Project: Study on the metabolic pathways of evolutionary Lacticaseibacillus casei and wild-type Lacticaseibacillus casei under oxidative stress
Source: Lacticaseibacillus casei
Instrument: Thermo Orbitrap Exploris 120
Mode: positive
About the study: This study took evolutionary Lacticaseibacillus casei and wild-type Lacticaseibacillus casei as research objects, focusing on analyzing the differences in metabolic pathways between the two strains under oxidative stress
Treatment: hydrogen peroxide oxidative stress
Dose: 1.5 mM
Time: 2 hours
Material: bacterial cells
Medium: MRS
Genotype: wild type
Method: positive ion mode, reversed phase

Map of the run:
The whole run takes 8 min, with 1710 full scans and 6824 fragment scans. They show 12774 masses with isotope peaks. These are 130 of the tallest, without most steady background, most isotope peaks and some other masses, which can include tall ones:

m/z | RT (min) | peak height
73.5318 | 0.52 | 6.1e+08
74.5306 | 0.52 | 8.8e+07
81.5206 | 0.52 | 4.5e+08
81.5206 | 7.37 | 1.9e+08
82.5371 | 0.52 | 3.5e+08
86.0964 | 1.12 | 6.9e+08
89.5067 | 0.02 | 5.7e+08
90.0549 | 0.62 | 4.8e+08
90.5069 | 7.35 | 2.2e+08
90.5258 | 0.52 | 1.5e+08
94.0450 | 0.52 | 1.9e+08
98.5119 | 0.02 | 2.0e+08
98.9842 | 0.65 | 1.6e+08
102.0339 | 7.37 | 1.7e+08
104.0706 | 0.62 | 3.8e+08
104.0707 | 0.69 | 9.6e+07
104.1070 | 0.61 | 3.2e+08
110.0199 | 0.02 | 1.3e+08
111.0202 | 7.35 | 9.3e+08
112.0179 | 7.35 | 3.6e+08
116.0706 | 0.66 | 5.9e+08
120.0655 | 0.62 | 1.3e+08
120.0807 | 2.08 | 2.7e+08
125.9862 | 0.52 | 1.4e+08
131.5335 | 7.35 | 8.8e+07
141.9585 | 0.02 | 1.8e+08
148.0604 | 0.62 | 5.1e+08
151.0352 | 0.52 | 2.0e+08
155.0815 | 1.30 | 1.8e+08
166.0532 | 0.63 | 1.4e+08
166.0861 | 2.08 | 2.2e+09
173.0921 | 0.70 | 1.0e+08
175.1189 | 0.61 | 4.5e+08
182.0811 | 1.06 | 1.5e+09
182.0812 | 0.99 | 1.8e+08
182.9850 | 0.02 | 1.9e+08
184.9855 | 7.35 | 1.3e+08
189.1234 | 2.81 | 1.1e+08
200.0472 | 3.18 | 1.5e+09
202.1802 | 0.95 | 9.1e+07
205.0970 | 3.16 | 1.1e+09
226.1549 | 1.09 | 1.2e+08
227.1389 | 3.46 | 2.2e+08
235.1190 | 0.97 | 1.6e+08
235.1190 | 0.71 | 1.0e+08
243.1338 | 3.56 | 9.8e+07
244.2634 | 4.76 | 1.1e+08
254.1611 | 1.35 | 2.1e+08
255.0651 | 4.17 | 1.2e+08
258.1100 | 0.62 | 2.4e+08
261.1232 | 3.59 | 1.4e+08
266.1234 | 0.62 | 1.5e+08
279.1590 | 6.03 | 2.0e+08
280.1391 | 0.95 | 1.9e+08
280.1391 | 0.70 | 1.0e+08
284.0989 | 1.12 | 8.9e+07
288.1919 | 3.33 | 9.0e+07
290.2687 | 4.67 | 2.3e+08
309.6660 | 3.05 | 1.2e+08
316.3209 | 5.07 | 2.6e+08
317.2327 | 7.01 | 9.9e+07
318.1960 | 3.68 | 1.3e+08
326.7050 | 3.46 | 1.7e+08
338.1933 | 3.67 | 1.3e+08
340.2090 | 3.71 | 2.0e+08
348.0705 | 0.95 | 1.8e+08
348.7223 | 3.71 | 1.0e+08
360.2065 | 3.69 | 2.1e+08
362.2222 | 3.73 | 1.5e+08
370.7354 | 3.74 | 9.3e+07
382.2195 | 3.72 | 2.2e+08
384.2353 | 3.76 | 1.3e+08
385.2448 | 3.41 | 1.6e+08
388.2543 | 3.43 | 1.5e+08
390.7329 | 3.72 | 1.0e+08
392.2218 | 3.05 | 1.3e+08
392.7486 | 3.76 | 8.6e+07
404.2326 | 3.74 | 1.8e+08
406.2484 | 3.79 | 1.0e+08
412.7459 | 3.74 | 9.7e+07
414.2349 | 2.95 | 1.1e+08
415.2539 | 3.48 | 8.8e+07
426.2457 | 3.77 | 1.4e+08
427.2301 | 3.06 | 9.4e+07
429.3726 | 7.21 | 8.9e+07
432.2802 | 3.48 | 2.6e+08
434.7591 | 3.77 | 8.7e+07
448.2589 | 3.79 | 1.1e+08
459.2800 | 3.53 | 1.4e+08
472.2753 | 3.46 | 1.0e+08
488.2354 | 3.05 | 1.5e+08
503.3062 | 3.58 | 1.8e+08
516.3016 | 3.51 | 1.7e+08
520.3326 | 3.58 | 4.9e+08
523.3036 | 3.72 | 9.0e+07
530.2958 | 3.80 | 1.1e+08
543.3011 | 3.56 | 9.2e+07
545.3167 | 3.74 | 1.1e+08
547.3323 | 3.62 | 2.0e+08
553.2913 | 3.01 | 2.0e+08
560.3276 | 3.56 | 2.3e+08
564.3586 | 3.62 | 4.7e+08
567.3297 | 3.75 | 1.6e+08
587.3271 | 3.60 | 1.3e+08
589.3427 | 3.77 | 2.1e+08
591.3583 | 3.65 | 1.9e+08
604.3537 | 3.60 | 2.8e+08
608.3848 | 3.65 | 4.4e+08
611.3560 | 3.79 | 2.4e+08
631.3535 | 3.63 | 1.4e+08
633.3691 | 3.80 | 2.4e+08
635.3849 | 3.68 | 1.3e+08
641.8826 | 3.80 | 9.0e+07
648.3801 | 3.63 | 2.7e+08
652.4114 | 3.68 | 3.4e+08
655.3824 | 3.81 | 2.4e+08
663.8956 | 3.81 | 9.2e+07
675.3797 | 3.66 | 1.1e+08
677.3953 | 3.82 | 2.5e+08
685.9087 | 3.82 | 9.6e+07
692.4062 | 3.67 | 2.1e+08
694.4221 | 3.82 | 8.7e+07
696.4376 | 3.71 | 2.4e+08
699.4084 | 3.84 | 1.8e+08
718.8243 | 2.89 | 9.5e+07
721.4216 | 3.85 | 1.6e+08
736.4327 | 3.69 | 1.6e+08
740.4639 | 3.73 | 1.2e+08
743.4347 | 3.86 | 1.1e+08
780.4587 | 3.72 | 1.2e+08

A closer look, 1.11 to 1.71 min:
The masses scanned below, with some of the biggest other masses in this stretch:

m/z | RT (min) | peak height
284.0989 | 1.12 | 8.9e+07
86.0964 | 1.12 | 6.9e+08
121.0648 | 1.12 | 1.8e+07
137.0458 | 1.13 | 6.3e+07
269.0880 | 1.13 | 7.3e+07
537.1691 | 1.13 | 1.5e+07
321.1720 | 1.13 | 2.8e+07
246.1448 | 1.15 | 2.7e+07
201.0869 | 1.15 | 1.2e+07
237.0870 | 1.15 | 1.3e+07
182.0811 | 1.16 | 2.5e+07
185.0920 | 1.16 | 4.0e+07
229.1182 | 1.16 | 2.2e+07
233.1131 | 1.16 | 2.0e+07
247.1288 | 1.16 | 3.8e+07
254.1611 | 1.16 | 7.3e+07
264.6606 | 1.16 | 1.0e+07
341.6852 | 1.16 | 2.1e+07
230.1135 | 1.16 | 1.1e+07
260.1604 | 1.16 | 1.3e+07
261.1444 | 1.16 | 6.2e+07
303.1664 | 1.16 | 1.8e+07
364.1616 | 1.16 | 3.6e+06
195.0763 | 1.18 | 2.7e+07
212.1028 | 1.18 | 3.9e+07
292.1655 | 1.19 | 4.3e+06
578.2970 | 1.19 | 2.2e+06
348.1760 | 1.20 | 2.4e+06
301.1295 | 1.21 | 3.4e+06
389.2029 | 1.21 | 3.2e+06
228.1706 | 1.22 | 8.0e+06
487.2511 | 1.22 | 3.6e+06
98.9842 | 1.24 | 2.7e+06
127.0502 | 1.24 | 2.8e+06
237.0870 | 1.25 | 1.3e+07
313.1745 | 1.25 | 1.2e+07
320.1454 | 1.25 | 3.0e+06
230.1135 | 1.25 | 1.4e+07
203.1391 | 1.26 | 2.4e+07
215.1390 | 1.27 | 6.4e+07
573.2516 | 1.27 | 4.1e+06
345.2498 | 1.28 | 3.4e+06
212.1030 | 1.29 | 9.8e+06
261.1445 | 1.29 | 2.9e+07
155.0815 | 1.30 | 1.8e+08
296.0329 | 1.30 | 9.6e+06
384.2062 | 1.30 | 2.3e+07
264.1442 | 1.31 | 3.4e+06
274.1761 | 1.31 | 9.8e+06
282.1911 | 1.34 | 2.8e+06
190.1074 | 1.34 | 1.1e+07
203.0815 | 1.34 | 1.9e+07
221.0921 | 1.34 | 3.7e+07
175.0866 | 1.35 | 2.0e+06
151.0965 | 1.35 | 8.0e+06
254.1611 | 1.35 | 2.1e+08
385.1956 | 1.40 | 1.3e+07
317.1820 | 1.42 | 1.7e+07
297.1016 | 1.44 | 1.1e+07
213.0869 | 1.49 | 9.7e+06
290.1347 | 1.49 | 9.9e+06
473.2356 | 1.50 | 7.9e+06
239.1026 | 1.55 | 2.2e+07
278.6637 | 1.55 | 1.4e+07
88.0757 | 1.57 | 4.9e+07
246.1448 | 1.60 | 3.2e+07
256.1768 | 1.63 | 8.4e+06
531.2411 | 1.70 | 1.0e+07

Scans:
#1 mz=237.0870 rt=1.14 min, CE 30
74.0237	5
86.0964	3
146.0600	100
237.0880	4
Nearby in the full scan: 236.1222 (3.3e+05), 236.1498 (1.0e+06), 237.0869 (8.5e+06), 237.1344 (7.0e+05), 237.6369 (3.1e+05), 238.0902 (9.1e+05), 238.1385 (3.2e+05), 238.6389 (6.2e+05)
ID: Composition C11H13N2O4+; not identified further. Confidence 0.99.
Assigned peaks:
- 74.0237 = C2H4NO2+
- 146.0600 = C9H8NO+
- 237.0880 = C11H13N2O4+ (precursor)
Ranked candidates for C11H12N2O4 [M+H]+:
- 3-(3-hydroxy-2-oxo-2,3-dihydro-1H-indol-3-yl)-alanine, NC(CC1(O)C(=O)Nc2ccccc21)C(=O)O 34%
- O=C(O)C(Cc1c[nH]c2ccc(O)cc12)NO 6%
- Formylkynurenine, NC(CC(=O)c1ccccc1NC=O)C(=O)O 4%
- none of these 56%

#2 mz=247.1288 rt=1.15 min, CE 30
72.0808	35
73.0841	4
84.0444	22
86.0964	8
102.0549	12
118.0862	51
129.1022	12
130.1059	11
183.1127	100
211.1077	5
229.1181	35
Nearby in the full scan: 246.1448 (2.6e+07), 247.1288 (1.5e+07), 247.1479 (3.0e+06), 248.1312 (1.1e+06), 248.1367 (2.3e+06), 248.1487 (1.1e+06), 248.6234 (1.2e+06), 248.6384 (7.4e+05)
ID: [M+H]+ of C10H18N2O5; a weak lead is H-glu-val-oh, CC(C)C(NC(=O)C(N)CCC(=O)O)C(=O)O or something close to it. Confidence 0.64. Class: Carboxylic acids and derivatives.
Assigned peaks:
- 72.0808 = C4H10N+
- 84.0444 = C4H6NO+
- 86.0964 = C5H12N+
- 102.0549 = C4H8NO2+
- 118.0862 = C5H12NO2+
- 129.1022 = C6H13N2O+
- 183.1127 = C9H15N2O2+
- 211.1077 = C10H15N2O3+
- 229.1181 = C10H17N2O4+

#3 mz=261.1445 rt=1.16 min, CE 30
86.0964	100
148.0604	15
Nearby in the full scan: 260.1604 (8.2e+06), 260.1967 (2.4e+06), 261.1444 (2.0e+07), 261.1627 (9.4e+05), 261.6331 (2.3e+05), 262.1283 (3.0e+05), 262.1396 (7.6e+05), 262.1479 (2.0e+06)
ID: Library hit: Leu-Glu; C11H20N2O5; [M+H]+; CC(C)CC(N)C(=O)NC(CCC(=O)O)C(=O)O. Ambiguous: Isoleucylglutamate (CCC(C)C(N)C(=O)NC(CCC(=O)O)C(=O)O) fits too.
Assigned peaks:
- 86.0964 = C5H12N+
- 148.0604 = C5H10NO4+

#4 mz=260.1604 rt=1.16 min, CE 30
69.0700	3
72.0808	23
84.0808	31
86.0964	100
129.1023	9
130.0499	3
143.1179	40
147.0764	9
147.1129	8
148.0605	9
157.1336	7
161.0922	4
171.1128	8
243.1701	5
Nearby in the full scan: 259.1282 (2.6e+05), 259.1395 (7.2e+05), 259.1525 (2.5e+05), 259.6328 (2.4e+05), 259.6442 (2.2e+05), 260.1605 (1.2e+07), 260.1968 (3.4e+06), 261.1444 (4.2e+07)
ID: Level 3: related to the [M+H]+ ion of Leu-Glu, CC(C)CC(N)C(=O)NC(CCC(=O)O)C(=O)O, with +HN -O (-0.9840 Da). Ion C11H22N3O4+, neutral C11H21N3O4. Treat the relationship as a lead only.
Assigned peaks:
- 69.0700 = C5H9+
- 72.0808 = C4H10N+
- 84.0808 = C5H10N+
- 86.0964 = C5H12N+
- 129.1023 = C6H13N2O+
- 130.0499 = C5H8NO3+
- 143.1179 = C7H15N2O+
- 147.0764 = C5H11N2O3+
- 147.1129 = C6H15N2O2+
- 148.0605 = C5H10NO4+
- 161.0922 = C6H13N2O3+
- 171.1128 = C8H15N2O2+

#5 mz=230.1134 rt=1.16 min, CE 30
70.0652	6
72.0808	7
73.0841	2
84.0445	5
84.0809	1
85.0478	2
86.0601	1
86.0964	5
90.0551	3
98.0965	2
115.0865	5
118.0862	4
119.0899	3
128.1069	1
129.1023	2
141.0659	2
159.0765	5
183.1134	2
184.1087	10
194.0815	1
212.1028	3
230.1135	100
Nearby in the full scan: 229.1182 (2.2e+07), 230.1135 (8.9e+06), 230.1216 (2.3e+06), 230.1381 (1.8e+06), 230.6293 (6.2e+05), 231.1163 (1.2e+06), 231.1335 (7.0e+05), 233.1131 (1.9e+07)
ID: Ion C9H16N3O4+, likely [M+H]+ of C9H15N3O4; structure open. Confidence 0.72.
Assigned peaks:
- 70.0652 = C4H8N+
- 72.0808 = C4H10N+
- 84.0445 = C4H6NO+
- 84.0809 = C5H10N+
- 86.0601 = C4H8NO+
- 86.0964 = C5H12N+
- 90.0551 = C3H8NO2+
- 98.0965 = C6H12N+
- 115.0865 = C5H11N2O+
- 118.0862 = C5H12NO2+
- 128.1069 = C7H14NO+
- 129.1023 = C6H13N2O+
- 141.0659 = C6H9N2O2+
- 159.0765 = C6H11N2O3+
- 184.1087 = C8H14N3O2+
- 212.1028 = C9H14N3O3+
- 230.1135 = C9H16N3O4+ (precursor)

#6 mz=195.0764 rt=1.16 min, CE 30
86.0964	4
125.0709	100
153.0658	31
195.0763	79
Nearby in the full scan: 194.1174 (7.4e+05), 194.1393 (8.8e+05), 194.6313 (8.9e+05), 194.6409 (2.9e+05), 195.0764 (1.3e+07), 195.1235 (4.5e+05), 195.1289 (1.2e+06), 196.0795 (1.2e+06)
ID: Composition C9H11N2O3+; not identified further. Confidence 1.00.
Assigned peaks:
- 125.0709 = C6H9N2O+
- 153.0658 = C7H9N2O2+
- 195.0763 = C9H11N2O3+ (precursor)

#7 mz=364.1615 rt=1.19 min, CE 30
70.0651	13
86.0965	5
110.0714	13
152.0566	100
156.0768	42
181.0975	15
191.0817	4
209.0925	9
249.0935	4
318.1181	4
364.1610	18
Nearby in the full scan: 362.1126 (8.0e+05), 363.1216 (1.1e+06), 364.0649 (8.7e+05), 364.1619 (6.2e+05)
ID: Ion formula probably C16H22N5O5+. Confidence 0.69. The spectrum may be mixed.
Assigned peaks:
- 70.0651 = C4H8N+
- 86.0965 = C5H12N+
- 110.0714 = C5H8N3+
- 152.0566 = C5H6N5O+
- 156.0768 = C6H10N3O2+
- 181.0975 = C9H13N2O2+
- 209.0925 = C10H13N2O3+
- 364.1610 = C16H22N5O5+ (precursor)
Ranked candidates for C16H23N5O6 [M+H-H2O]+:
- NC(CCC(=O)O)C(=O)N1CCCC1C(=O)NC(Cc1cnc[nH]1)C(=O)O 49%
- none of these 51%

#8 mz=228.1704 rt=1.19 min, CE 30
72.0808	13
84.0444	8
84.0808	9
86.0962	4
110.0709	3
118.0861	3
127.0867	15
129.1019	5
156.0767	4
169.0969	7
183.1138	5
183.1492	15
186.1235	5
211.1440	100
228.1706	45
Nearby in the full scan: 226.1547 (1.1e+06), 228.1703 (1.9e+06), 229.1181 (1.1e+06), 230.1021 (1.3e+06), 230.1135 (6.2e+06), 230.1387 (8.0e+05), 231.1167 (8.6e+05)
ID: Ion C11H22N3O2+, likely [M+H]+ of C11H21N3O2; structure open. Confidence 0.88.
Assigned peaks:
- 72.0808 = C4H10N+
- 84.0444 = C4H6NO+
- 84.0808 = C5H10N+
- 127.0867 = C6H11N2O+
- 129.1019 = C6H13N2O+
- 156.0767 = C6H10N3O2+
- 169.0969 = C8H13N2O2+
- 183.1492 = C10H19N2O+
- 186.1235 = C8H16N3O2+
- 211.1440 = C11H19N2O2+
- 228.1706 = C11H22N3O2+ (precursor)
Ranked candidates for C11H21N3O2 [M+H]+:
- 3-(4-aminobutyl)-6-propan-2-ylpiperazine-2,5-dione, CC(C)C1NC(=O)C(CCCCN)NC1=O (in silico) 18%
- none of these 82%

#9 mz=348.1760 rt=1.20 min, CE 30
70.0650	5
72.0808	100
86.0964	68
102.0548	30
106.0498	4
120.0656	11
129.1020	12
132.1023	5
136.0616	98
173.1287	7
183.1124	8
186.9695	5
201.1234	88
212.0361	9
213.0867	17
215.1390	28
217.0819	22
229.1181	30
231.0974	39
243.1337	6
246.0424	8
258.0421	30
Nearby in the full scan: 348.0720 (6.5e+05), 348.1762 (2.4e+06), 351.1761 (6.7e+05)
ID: Ion C14H26N3O7+, likely [M+H]+ of C14H25N3O7; structure open. Confidence 0.98. Class: Polypeptides.
Assigned peaks:
- 70.0650 = C4H8N+
- 72.0808 = C4H10N+
- 86.0964 = C5H12N+
- 102.0548 = C4H8NO2+
- 106.0498 = C3H8NO3+
- 120.0656 = C4H10NO3+
- 129.1020 = C6H13N2O+
- 132.1023 = C6H14NO2+
- 173.1287 = C8H17N2O2+
- 183.1124 = C9H15N2O2+
- 201.1234 = C9H17N2O3+
- 213.0867 = C9H13N2O4+
- 215.1390 = C10H19N2O3+
- 217.0819 = C8H13N2O5+
- 229.1181 = C10H17N2O4+
- 231.0974 = C9H15N2O5+
- 243.1337 = C11H19N2O4+

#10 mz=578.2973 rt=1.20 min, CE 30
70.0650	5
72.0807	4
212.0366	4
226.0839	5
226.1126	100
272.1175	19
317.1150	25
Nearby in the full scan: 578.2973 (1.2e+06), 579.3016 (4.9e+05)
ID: Small ions: 70.0650 C4H8N+. Formula candidates: C25H51NNaO8P2+, score 0.11. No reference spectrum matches.

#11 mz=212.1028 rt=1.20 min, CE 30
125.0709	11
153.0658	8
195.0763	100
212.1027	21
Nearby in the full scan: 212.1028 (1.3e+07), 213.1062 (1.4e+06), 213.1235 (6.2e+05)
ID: Composition C9H14N3O3+; not identified further. Confidence 1.00. Class: Carboxylic acids and derivatives.
Assigned peaks:
- 125.0709 = C6H9N2O+
- 153.0658 = C7H9N2O2+
- 195.0763 = C9H11N2O3+
- 212.1027 = C9H14N3O3+ (precursor)

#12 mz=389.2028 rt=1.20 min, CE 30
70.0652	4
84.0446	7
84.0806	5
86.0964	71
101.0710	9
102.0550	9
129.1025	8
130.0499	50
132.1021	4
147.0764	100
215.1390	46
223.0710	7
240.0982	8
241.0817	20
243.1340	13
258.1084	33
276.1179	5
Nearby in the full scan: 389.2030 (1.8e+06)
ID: Ion C16H29N4O7+, likely [M+H]+ of C16H28N4O7; structure open. Confidence 0.99.
Assigned peaks:
- 84.0446 = C4H6NO+
- 84.0806 = C5H10N+
- 86.0964 = C5H12N+
- 101.0710 = C4H9N2O+
- 102.0550 = C4H8NO2+
- 129.1025 = C6H13N2O+
- 130.0499 = C5H8NO3+
- 147.0764 = C5H11N2O3+
- 215.1390 = C10H19N2O3+
- 240.0982 = C10H14N3O4+
- 241.0817 = C10H13N2O5+
- 243.1340 = C11H19N2O4+
- 258.1084 = C10H16N3O5+
Ranked candidates for C16H28N4O7 [M+H]+:
- Leu-Glu-Gln, CC(C)CC(N)C(=O)NC(CCC(=O)O)C(=O)NC(CCC(N)=O)C(=O)O 9%
- Ile-Glu-Gln, CCC(C)C(N)C(=O)NC(CCC(=O)O)C(=O)NC(CCC(N)=O)C(=O)O 6%
- none of these 85%

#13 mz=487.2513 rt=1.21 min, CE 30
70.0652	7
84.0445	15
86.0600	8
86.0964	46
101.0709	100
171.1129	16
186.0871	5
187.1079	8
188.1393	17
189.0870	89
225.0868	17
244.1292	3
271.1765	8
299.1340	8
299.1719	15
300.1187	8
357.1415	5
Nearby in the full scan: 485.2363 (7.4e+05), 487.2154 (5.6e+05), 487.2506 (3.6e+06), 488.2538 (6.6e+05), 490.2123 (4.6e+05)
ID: Ion C20H35N6O8+, likely [M+H]+ of C20H34N6O8; structure open. Confidence 0.99. Class: Carboxylic acids and derivatives.
Assigned peaks:
- 70.0652 = C4H8N+
- 84.0445 = C4H6NO+
- 86.0600 = C4H8NO+
- 86.0964 = C5H12N+
- 101.0709 = C4H9N2O+
- 171.1129 = C8H15N2O2+
- 186.0871 = C7H12N3O3+
- 187.1079 = C8H15N2O3+
- 188.1393 = C8H18N3O2+
- 189.0870 = C7H13N2O4+
- 225.0868 = C10H13N2O4+
- 271.1765 = C12H23N4O3+
- 299.1340 = C12H19N4O5+
- 299.1719 = C13H23N4O4+
- 300.1187 = C12H18N3O6+

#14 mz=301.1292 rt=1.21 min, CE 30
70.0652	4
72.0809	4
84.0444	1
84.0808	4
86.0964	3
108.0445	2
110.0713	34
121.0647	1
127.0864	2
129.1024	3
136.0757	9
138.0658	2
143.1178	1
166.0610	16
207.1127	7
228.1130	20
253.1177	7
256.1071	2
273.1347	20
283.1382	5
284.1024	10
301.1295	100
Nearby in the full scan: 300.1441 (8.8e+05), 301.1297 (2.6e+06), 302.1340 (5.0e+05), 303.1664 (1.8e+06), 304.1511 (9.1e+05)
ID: Composition C15H17N4O3+; not identified further. Confidence 0.97.
Assigned peaks:
- 70.0652 = C4H8N+
- 72.0809 = C4H10N+
- 84.0808 = C5H10N+
- 86.0964 = C5H12N+
- 108.0445 = C6H6NO+
- 110.0713 = C5H8N3+
- 121.0647 = C8H9O+
- 127.0864 = C6H11N2O+
- 136.0757 = C8H10NO+
- 138.0658 = C6H8N3O+
- 166.0610 = C7H8N3O2+
- 207.1127 = C11H15N2O2+
- 228.1130 = C13H14N3O+
- 256.1071 = C14H14N3O2+
- 273.1347 = C14H17N4O2+
- 284.1024 = C15H14N3O3+
- 301.1295 = C15H17N4O3+ (precursor)
Ranked candidates:
- YH dipeptide, NC(Cc1ccc(O)cc1)C(=O)NC(Cc1cnc[nH]1)C(=O)O as [M+H-H2O]+ 24%
- histidyltyrosine, NC(Cc1cnc[nH]1)C(=O)NC(Cc1ccc(O)cc1)C(=O)O as [M+H-H2O]+ 5%
- O=C1NC(Cc2cnc[nH]2)C(=O)NC1Cc1ccc(O)cc1 as [M+H]+ (in silico) 3%
- none of these 68%

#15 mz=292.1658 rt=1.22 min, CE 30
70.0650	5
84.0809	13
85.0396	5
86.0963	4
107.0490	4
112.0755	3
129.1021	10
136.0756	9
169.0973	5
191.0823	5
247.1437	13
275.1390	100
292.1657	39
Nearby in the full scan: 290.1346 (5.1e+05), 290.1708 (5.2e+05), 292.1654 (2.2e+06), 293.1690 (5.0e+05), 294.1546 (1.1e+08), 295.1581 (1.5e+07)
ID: Composition C15H22N3O3+; not identified further. Confidence 0.99. Class: Carboxylic acids and derivatives.
Assigned peaks:
- 70.0650 = C4H8N+
- 84.0809 = C5H10N+
- 85.0396 = C3H5N2O+
- 129.1021 = C6H13N2O+
- 136.0756 = C8H10NO+
- 169.0973 = C8H13N2O2+
- 191.0823 = C10H11N2O2+
- 247.1437 = C14H19N2O2+
- 275.1390 = C15H19N2O3+
- 292.1657 = C15H22N3O3+ (precursor)

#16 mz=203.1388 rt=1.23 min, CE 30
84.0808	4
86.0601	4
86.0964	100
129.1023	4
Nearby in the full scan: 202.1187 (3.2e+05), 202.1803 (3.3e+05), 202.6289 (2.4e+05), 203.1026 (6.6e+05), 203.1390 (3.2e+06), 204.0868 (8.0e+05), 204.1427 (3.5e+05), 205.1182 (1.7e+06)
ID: Composition C9H19N2O3+; not identified further. Confidence 1.00. Class: Carboxylic acids and derivatives.
Assigned peaks:
- 86.0601 = C4H8NO+
- 86.0964 = C5H12N+

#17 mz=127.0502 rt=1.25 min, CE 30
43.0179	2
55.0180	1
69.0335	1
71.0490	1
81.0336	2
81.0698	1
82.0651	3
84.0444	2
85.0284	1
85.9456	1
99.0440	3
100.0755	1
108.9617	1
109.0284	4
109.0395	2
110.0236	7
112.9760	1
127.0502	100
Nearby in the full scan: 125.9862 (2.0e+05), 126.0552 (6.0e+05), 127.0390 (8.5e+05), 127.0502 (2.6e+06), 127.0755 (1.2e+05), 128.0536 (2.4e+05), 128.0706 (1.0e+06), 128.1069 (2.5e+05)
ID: Ion C5H7N2O2+, likely [M+H]+ of C5H6N2O2; structure open. Confidence 1.00. Class: Diazines.
Assigned peaks:
- 43.0179 = C2H3O+
- 55.0180 = C3H3O+
- 69.0335 = C4H5O+
- 71.0490 = C4H7O+
- 84.0444 = C4H6NO+
- 85.0284 = C4H5O2+
- 109.0395 = C5H5N2O+
- 110.0236 = C5H4NO2+
- 127.0502 = C5H7N2O2+ (precursor)
Ranked candidates for C5H6N2O2 [M+H]+:
- 6-methyl-1H-pyrimidine-2,4-dione, Cc1cc(=O)[nH]c(=O)[nH]1 23%
- Thymine, Cc1cnc(O)nc1O 15%
- none of these 62%

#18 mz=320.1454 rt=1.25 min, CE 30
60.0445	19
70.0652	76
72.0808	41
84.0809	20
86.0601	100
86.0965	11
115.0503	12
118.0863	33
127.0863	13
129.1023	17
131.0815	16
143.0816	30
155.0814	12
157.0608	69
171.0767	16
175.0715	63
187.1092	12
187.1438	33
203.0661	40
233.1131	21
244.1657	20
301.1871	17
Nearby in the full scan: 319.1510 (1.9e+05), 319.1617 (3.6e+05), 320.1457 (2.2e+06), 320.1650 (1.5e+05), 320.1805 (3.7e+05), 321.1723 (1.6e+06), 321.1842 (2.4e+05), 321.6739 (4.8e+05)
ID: Ion C12H22N3O7+, likely [M+H]+ of C12H21N3O7; structure open. Confidence 0.99.
Assigned peaks:
- 60.0445 = C2H6NO+
- 70.0652 = C4H8N+
- 72.0808 = C4H10N+
- 84.0809 = C5H10N+
- 86.0601 = C4H8NO+
- 86.0965 = C5H12N+
- 115.0503 = C4H7N2O2+
- 118.0863 = C5H12NO2+
- 127.0863 = C6H11N2O+
- 129.1023 = C6H13N2O+
- 131.0815 = C5H11N2O2+
- 143.0816 = C6H11N2O2+
- 155.0814 = C7H11N2O2+
- 157.0608 = C6H9N2O3+
- 171.0767 = C7H11N2O3+
- 175.0715 = C6H11N2O4+
- 187.1438 = C9H19N2O2+
- 203.0661 = C7H11N2O5+
- 233.1131 = C9H17N2O5+
Ranked candidates for C12H21N3O7 [M+H]+:
- Ser-Asp-Val, CC(C)C(NC(=O)C(CC(=O)O)NC(=O)C(N)CO)C(=O)O 34%
- none of these 66%

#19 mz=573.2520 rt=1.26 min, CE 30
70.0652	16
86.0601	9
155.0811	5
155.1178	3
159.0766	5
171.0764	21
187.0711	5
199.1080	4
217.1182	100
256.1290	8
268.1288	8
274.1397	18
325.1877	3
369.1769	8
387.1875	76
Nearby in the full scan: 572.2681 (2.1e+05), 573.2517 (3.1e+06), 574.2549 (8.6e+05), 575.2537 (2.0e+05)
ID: Ion C23H37N6O11+, likely [M+H]+ of C23H36N6O11; structure open. Confidence 0.98. Class: Carboxylic acids and derivatives.
Assigned peaks:
- 70.0652 = C4H8N+
- 86.0601 = C4H8NO+
- 155.0811 = C7H11N2O2+
- 159.0766 = C6H11N2O3+
- 171.0764 = C7H11N2O3+
- 187.0711 = C7H11N2O4+
- 199.1080 = C9H15N2O3+
- 217.1182 = C9H17N2O4+
- 256.1290 = C11H18N3O4+
- 268.1288 = C12H18N3O4+
- 274.1397 = C11H20N3O5+
- 369.1769 = C16H25N4O6+
- 387.1875 = C16H27N4O7+
Ranked candidates for C23H36N6O11 [M+H]+:
- CC(O)C(NC(=O)C1CCCN1C(=O)CNC(=O)C1CC(O)CN1C(=O)C(CCC(=O)O)NC(=O)CN)C(=O)O (in silico) 17%
- none of these 83%

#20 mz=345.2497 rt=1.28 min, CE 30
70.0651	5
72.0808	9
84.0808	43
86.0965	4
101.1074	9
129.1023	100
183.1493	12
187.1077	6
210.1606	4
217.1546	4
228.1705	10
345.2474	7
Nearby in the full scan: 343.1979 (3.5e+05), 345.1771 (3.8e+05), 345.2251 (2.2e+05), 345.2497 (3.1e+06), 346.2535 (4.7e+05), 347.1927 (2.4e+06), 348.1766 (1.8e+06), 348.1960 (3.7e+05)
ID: Ion C16H33N4O4+, likely [M+H]+ of C16H32N4O4; structure open. Confidence 0.98. Class: Polypeptides.
Assigned peaks:
- 70.0651 = C4H8N+
- 72.0808 = C4H10N+
- 84.0808 = C5H10N+
- 86.0965 = C5H12N+
- 101.1074 = C5H13N2+
- 129.1023 = C6H13N2O+
- 183.1493 = C10H19N2O+
- 187.1077 = C8H15N2O3+
- 210.1606 = C11H20N3O+
- 228.1705 = C11H22N3O2+
- 345.2474 = C16H33N4O4+ (precursor)
Ranked candidates for C16H32N4O4 [M+H]+:
- Lys-Val-Val, CC(C)C(NC(=O)C(NC(=O)C(N)CCCCN)C(C)C)C(=O)O 44%
- none of these 56%

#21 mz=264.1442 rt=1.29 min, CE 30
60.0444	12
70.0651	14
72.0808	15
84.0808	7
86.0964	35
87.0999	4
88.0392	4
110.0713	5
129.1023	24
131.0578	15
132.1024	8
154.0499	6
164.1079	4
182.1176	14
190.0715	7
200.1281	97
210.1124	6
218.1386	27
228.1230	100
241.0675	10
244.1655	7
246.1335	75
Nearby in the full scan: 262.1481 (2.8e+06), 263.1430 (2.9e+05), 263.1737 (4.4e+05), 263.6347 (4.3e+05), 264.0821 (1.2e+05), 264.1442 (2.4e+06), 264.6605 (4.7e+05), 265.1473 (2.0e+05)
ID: Ion C11H22NO6+, likely [M+H]+ of C11H21NO6; structure open. Confidence 0.95.
Assigned peaks:
- 60.0444 = C2H6NO+
- 70.0651 = C4H8N+
- 72.0808 = C4H10N+
- 84.0808 = C5H10N+
- 86.0964 = C5H12N+
- 88.0392 = C3H6NO2+
- 132.1024 = C6H14NO2+
- 182.1176 = C10H16NO2+
- 190.0715 = C7H12NO5+
- 200.1281 = C10H18NO3+
- 210.1124 = C11H16NO3+
- 218.1386 = C10H20NO4+
- 228.1230 = C11H18NO4+
- 246.1335 = C11H20NO5+
Ranked candidates for C11H21NO6 [M+H]+:
- CC(C)CC(NCC(=O)C(O)C(O)CO)C(=O)O 42%
- CC(C)CC(NCC1(O)OCC(O)C1O)C(=O)O (in silico) 6%
- CCC(C)C(NCC(=O)C(O)C(O)CO)C(=O)O 4%
- none of these 48%

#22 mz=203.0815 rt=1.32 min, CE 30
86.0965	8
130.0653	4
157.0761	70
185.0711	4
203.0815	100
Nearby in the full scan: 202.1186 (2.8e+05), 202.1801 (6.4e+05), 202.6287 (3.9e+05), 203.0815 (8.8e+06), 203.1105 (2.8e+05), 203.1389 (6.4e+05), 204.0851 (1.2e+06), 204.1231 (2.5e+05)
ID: Composition C11H11N2O2+; not identified further. Confidence 1.00.
Assigned peaks:
- 130.0653 = C9H8N+
- 157.0761 = C10H9N2+
- 185.0711 = C11H9N2O+
- 203.0815 = C11H11N2O2+ (precursor)

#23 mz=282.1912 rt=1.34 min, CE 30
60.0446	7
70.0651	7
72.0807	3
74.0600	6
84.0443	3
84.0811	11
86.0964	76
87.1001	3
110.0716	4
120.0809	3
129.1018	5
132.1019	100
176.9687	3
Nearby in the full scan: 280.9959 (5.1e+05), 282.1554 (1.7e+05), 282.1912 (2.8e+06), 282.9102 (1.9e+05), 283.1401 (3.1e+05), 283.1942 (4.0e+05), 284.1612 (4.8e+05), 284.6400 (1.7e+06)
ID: The ion is best explained as C12H28NO6+.

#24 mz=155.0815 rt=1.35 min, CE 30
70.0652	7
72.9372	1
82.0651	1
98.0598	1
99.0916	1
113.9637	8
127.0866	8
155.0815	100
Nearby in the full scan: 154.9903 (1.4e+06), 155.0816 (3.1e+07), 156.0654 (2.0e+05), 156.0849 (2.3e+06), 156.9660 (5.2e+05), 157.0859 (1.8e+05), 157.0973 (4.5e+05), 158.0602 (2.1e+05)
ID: Composition C7H11N2O2+; not identified further. Confidence 0.99. Class: Carboxylic acids and derivatives. May be an in-source fragment.
Assigned peaks:
- 70.0652 = C4H8N+
- 82.0651 = C5H8N+
- 98.0598 = C5H8NO+
- 99.0916 = C5H11N2+
- 127.0866 = C6H11N2O+
- 155.0815 = C7H11N2O2+ (precursor)

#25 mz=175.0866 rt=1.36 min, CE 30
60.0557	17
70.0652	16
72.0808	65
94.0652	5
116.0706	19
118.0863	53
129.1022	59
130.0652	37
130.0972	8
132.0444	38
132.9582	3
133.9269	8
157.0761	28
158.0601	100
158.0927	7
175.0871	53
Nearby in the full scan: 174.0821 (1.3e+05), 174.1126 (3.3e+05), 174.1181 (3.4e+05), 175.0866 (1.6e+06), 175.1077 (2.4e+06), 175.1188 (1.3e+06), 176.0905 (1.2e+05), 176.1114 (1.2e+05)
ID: Composition C10H11N2O+; not identified further. May be an in-source fragment. Confidence 0.98.
Assigned peaks:
- 70.0652 = C4H8N+
- 94.0652 = C6H8N+
- 130.0652 = C9H8N+
- 132.0444 = C8H6NO+
- 157.0761 = C10H9N2+
- 158.0601 = C10H8NO+
- 175.0871 = C10H11N2O+ (precursor)

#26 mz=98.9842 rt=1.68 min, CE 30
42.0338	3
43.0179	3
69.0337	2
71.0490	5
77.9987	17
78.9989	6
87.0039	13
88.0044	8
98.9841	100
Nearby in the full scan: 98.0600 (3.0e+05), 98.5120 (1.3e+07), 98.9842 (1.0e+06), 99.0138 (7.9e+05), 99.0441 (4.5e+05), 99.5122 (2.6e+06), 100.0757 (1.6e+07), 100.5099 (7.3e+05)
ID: No formula scored well. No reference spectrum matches. The spectrum may be mixed.

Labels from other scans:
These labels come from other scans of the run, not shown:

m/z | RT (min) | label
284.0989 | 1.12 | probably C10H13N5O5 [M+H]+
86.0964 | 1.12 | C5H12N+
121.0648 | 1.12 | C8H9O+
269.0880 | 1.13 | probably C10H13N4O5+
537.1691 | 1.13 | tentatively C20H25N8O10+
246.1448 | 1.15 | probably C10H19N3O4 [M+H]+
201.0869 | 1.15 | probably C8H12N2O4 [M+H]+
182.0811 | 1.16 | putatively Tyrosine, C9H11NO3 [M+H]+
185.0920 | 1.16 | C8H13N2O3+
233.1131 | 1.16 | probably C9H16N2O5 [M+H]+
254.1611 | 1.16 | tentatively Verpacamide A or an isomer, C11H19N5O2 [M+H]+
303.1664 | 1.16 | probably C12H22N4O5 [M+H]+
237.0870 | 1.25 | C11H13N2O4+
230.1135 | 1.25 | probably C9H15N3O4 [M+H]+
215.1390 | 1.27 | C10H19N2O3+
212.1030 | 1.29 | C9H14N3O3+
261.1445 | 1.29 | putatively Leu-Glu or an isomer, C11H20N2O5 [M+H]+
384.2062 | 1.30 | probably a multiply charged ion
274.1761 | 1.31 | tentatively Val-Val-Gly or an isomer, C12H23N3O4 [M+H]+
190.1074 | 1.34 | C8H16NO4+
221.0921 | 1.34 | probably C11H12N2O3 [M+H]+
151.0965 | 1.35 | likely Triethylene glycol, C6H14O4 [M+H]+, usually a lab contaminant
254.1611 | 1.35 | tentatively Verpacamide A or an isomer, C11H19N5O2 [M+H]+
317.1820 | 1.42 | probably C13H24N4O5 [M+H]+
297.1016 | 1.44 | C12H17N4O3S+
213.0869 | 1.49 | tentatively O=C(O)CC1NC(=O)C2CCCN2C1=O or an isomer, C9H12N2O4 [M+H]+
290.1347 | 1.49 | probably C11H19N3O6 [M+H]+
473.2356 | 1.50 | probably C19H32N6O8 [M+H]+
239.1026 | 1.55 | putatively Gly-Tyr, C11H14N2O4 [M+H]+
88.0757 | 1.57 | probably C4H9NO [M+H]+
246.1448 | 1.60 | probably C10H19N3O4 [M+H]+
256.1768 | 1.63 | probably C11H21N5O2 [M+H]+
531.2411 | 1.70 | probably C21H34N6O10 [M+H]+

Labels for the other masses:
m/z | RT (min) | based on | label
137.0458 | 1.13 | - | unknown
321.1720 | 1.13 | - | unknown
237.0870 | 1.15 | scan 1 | C11H13N2O4+
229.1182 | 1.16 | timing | probably [M+H-H2O]+ of the molecule that gives 247.1288 (tentatively H-glu-val-oh or an isomer)
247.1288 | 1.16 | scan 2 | tentatively H-glu-val-oh or an isomer, C10H18N2O5 [M+H]+
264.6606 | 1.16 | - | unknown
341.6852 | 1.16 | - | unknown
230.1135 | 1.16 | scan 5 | probably C9H15N3O4 [M+H]+
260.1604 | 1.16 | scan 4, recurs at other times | probably C11H21N3O4 [M+H]+ (perhaps background, or a peak's tail)
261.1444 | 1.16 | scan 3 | putatively Leu-Glu or an isomer, C11H20N2O5 [M+H]+
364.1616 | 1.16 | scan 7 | tentatively C16H22N5O5+ (the spectrum may be mixed)
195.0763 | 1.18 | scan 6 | C9H11N2O3+
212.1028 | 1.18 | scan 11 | C9H14N3O3+
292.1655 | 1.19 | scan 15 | C15H22N3O3+
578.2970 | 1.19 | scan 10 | unknown
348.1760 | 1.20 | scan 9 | probably C14H25N3O7 [M+H]+
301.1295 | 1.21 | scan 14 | C15H17N4O3+
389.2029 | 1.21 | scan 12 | probably C16H28N4O7 [M+H]+
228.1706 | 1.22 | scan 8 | probably C11H21N3O2 [M+H]+
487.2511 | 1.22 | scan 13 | probably C20H34N6O8 [M+H]+
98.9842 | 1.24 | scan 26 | unknown
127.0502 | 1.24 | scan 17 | probably C5H6N2O2 [M+H]+
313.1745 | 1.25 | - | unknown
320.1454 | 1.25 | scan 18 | probably C12H21N3O7 [M+H]+
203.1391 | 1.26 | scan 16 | C9H19N2O3+
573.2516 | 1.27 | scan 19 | probably C23H36N6O11 [M+H]+
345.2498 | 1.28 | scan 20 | probably C16H32N4O4 [M+H]+
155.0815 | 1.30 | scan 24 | C7H11N2O2+
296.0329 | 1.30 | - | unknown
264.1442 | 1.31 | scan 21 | probably C11H21NO6 [M+H]+
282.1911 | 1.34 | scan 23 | C12H28NO6+
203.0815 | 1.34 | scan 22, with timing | probably [M+H-H2O]+ of the molecule that gives 221.0921 (C11H12N2O3)
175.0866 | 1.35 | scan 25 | probably C10H11N2O+
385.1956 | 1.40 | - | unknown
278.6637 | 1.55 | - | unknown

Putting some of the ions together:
- At 1.16 min, 2 masses probably come from one molecule, tentatively H-glu-val-oh or an isomer (C10H18N2O5): 247.1288 [M+H]+ and 229.1182 [M+H-H2O]+.
- At 1.34 min, 2 masses probably come from one molecule, C11H12N2O3: 221.0921 [M+H]+ and 203.0815 [M+H-H2O]+.